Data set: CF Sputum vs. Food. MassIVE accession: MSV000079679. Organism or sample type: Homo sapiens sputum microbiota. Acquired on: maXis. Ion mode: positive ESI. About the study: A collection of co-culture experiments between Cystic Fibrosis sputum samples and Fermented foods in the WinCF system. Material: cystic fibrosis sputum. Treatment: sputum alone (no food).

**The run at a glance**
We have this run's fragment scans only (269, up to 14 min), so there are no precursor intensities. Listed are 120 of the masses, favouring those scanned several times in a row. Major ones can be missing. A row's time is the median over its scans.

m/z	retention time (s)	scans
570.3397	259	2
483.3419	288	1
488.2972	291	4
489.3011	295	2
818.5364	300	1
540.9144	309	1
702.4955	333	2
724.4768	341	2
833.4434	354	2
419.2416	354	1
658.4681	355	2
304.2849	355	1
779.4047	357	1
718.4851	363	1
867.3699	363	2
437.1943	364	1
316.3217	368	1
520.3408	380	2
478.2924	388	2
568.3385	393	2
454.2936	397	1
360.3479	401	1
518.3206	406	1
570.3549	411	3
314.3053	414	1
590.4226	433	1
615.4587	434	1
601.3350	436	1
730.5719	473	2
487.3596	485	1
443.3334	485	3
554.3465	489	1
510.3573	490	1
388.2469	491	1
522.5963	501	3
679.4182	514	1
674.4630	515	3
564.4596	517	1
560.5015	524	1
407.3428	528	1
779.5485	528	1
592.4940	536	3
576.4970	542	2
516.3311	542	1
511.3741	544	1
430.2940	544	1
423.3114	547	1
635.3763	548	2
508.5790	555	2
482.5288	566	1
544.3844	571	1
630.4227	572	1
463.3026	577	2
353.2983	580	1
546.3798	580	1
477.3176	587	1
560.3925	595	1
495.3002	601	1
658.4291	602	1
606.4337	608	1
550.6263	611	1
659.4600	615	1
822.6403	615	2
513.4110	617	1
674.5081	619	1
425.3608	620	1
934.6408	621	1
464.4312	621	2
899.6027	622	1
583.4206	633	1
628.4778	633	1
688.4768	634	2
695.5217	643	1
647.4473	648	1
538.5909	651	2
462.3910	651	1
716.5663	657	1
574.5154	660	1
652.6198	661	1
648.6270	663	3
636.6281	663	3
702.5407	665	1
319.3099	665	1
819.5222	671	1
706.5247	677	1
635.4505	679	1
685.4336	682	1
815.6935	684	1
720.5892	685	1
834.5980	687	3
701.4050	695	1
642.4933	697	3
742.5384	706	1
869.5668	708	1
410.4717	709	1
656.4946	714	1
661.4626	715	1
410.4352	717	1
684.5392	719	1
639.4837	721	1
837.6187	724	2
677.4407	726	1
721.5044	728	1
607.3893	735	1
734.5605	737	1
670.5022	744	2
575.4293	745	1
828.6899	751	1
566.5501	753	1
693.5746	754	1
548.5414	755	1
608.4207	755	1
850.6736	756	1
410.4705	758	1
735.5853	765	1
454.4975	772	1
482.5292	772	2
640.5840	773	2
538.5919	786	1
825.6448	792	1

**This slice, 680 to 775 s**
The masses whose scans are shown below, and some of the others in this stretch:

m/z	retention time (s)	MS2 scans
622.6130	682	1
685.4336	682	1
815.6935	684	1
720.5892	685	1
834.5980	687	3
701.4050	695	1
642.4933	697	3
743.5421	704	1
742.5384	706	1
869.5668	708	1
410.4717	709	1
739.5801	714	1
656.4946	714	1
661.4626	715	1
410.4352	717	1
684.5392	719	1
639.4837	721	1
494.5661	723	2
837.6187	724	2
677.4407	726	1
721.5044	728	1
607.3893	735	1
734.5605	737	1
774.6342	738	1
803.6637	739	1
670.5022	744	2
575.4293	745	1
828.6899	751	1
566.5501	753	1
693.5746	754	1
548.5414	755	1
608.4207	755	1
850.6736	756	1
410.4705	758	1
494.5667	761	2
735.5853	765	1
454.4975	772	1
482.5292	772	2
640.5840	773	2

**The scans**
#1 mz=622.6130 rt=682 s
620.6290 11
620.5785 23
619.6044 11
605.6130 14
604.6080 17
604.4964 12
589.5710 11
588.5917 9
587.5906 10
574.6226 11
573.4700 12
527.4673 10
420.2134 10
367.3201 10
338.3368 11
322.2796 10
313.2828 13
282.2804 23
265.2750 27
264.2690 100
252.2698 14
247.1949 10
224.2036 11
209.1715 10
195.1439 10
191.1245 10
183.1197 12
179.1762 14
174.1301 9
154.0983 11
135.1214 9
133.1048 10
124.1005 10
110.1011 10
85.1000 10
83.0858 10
Level 3: Cer 18:1;O2/22:0 | C40H79NO3 | [M+H]+.
Peaks: m/z 83.0858 C6H11+; m/z 252.2698 C17H34N+; m/z 264.2690 C18H34N+; m/z 282.2804 C18H36NO+; m/z 367.3201 C23H43O3+

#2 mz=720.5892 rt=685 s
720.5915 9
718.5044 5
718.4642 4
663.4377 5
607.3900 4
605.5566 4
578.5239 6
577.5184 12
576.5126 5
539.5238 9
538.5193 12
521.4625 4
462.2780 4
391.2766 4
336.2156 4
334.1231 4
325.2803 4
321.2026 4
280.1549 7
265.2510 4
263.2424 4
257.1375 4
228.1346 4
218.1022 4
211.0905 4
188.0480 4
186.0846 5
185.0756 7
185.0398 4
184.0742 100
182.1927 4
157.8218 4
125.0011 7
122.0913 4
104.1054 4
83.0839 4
Level 3: PC O-32:0 | C40H82NO7P | [M+H]+.
Peaks: m/z 188.0480 C7H11NO3P+; m/z 280.1549 C15H22NO4+; m/z 538.5193 C34H68NO3+; m/z 576.5126 C33H71NO4P+; m/z 577.5184 C37H69O4+; m/z 720.5915 C40H83NO7P+ (precursor)

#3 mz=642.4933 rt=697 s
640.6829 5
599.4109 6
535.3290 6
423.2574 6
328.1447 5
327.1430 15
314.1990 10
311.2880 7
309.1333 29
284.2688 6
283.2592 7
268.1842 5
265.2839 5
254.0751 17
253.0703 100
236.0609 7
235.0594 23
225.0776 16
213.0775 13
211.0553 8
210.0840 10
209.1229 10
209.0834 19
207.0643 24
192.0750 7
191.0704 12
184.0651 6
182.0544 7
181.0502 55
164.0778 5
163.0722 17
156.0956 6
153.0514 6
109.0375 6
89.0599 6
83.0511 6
Ion C36H68NO8+, likely [M+NH4]+ of C36H64O8; structure open.
Peaks: m/z 181.0502 C9H9O4+; m/z 191.0704 C11H11O3+; m/z 209.0834 C14H11NO+•; m/z 235.0594 C12H11O5+; m/z 253.0703 C12H13O6+; m/z 309.1333 C16H21O6+; m/z 327.1430 C16H23O7+

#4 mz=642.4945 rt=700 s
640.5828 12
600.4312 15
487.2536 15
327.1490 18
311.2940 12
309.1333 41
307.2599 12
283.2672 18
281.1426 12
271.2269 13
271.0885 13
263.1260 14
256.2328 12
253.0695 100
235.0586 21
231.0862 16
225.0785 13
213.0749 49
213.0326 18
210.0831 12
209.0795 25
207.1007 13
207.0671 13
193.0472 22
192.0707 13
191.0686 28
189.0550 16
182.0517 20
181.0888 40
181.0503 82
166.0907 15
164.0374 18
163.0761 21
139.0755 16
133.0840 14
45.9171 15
Ion formula probably C36H68NO8+. A better scan would help confirm this.

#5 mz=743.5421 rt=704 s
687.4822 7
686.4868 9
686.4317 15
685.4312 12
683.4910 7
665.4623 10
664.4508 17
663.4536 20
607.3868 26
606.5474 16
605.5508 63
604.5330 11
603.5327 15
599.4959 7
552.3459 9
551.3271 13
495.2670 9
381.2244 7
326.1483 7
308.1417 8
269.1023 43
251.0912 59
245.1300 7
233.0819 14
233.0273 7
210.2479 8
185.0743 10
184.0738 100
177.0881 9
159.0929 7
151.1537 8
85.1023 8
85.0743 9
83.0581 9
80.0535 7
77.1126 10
Ion formula probably C41H77NO8P+.

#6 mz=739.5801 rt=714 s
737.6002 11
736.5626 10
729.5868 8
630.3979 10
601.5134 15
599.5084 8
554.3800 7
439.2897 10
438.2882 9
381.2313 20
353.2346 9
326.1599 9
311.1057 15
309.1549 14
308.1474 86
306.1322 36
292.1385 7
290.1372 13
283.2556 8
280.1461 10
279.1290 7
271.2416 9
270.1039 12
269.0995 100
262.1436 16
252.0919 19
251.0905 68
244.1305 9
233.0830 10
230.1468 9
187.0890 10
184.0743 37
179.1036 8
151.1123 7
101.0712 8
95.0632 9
Fragments with one fitting formula: 151.1123 C10H15O+, 101.0712 C4H9N2O+. No confident formula. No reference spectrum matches.

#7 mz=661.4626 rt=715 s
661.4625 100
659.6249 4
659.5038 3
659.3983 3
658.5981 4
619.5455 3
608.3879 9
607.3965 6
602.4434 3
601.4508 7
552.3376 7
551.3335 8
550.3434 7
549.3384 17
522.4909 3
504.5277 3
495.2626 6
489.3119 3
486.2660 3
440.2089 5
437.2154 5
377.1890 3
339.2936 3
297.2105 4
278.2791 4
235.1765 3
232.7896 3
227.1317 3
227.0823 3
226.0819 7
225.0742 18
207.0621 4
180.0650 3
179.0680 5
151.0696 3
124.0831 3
Ion formula probably C37H66NaO8+. This spectrum alone may not be enough to confirm it.

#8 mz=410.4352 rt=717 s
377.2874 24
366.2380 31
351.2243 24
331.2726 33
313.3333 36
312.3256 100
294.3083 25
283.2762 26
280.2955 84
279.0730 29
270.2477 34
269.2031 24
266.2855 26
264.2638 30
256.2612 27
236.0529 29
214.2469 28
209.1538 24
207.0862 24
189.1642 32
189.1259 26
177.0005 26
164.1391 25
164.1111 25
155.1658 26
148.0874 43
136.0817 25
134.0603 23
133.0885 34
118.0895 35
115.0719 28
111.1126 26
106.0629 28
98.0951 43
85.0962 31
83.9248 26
Ion formula probably C27H56NO+.

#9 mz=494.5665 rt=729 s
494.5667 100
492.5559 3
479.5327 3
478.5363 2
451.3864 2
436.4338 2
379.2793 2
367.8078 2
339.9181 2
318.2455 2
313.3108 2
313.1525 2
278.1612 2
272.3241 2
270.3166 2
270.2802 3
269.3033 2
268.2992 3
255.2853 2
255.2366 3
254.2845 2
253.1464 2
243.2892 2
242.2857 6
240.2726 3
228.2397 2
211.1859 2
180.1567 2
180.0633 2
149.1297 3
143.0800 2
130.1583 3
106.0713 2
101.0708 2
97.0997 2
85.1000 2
Ion formula probably C34H72N+.

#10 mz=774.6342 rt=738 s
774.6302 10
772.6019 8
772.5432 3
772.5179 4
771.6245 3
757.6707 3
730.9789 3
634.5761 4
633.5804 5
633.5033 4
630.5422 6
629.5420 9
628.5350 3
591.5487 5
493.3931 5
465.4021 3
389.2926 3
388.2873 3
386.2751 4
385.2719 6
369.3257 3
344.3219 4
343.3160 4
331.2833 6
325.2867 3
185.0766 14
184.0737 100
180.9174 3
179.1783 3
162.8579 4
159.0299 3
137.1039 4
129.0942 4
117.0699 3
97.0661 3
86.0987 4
Lipid: PC O-36:1 (C44H88NO7P, [M+H]+).
Peaks: m/z 331.2833 C19H39O4+; m/z 385.2719 C18H42O6P+; m/z 633.5804 C41H77O4+; m/z 774.6302 C44H89NO7P+ (precursor)

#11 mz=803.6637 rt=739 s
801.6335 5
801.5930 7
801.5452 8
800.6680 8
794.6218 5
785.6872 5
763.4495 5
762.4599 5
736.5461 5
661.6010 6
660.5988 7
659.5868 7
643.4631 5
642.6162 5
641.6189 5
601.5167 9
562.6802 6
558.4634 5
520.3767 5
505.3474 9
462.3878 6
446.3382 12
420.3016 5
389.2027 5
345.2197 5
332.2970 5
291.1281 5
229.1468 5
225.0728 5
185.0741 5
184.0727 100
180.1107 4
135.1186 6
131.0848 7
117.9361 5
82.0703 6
Ion formula probably C45H92N2O7P+.
Peaks: m/z 131.0848 C10H11+; m/z 332.2970 C22H38NO+; m/z 345.2197 C18H34O4P+; m/z 446.3382 C24H49NO4P+; m/z 520.3767 C27H55NO6P+; m/z 558.4634 C32H65NO4P+

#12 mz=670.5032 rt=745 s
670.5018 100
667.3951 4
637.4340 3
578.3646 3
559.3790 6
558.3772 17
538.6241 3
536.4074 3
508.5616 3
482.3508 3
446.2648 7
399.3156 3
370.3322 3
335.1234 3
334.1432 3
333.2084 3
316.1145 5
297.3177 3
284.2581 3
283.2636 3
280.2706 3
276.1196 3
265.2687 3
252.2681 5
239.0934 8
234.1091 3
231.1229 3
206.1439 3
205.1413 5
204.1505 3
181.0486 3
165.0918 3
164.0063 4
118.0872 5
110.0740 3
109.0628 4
Fragments with one fitting formula: 165.0918 C10H13O2+, 118.0872 C5H12NO2+. No confident formula. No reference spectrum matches.

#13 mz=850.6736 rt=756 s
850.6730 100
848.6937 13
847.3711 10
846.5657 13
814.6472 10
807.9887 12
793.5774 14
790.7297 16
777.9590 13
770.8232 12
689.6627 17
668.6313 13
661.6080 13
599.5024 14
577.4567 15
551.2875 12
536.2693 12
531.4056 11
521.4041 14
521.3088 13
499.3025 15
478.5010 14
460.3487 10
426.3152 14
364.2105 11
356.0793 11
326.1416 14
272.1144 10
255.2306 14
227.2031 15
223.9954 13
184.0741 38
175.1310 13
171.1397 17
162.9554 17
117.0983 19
[M+H]+ of PC O-42:5, C50H92NO7P (rule-based lipid annotation). Only the total of carbons and double bonds is known.
Peaks: m/z 223.9954 C5H7NO7P+; m/z 478.5010 C32H64NO+; m/z 599.5024 C39H67O4+; m/z 689.6627 C49H85O+; m/z 814.6472 C50H89NO5P+ (2 H2O lost); m/z 850.6730 C50H93NO7P+ (precursor)

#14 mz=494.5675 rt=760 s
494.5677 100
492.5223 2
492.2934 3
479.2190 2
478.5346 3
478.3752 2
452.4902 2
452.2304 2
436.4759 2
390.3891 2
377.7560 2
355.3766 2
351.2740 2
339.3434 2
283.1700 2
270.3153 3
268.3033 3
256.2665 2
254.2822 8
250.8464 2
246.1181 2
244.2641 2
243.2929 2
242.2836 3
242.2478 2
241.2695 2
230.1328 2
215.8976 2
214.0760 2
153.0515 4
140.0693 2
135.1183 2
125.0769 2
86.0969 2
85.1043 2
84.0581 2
Ion formula probably C34H72N+. A better scan would help confirm this.

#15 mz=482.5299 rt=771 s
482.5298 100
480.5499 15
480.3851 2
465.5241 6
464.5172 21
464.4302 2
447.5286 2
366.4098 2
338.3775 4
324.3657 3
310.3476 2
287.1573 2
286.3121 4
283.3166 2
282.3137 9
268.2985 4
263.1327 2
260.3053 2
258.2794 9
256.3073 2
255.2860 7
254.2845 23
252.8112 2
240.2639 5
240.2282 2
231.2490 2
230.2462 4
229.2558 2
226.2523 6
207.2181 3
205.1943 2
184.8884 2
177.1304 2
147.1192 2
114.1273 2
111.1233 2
Ion formula probably C32H68NO+. This spectrum alone may not be enough to confirm it.

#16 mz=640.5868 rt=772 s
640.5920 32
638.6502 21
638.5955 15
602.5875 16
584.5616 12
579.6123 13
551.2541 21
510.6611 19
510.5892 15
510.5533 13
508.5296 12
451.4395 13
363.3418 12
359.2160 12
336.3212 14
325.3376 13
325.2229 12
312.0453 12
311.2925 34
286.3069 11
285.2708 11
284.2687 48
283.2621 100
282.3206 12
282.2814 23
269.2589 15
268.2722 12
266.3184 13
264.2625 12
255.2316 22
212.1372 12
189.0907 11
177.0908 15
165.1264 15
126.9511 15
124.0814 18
Ion formula probably C39H78NO5+.

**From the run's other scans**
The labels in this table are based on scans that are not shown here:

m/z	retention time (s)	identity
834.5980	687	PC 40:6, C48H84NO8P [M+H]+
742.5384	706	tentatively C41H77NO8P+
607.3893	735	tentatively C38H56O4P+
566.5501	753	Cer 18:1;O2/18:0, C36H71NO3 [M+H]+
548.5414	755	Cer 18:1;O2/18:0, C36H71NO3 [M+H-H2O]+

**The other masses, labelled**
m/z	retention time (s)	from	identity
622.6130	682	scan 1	Cer 18:1;O2/22:0, C40H79NO3 [M+H]+
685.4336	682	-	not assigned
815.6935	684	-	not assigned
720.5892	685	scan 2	PC O-32:0, C40H82NO7P [M+H]+
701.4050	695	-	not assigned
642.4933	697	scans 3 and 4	probably C36H64O8 [M+NH4]+
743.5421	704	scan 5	perhaps an isotope peak of C41H77NO8P+
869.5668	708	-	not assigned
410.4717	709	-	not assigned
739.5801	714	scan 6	not assigned
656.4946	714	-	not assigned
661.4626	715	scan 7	tentatively C37H66NaO8+
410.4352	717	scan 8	tentatively C27H56NO+
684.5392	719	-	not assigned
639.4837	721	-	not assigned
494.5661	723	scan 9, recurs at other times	tentatively C34H72N+ (perhaps background, or a peak's tail)
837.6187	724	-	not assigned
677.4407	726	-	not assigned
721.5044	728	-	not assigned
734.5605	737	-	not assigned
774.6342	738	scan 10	PC O-36:1, C44H88NO7P [M+H]+
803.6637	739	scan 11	tentatively C45H92N2O7P+
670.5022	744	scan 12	not assigned
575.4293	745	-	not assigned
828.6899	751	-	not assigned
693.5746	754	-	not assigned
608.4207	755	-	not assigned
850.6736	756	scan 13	PC O-42:5, C50H92NO7P [M+H]+
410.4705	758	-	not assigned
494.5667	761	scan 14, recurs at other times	tentatively C34H72N+ (perhaps background, or a peak's tail)
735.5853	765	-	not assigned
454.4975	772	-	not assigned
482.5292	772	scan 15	tentatively C32H68NO+
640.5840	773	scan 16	tentatively C39H78NO5+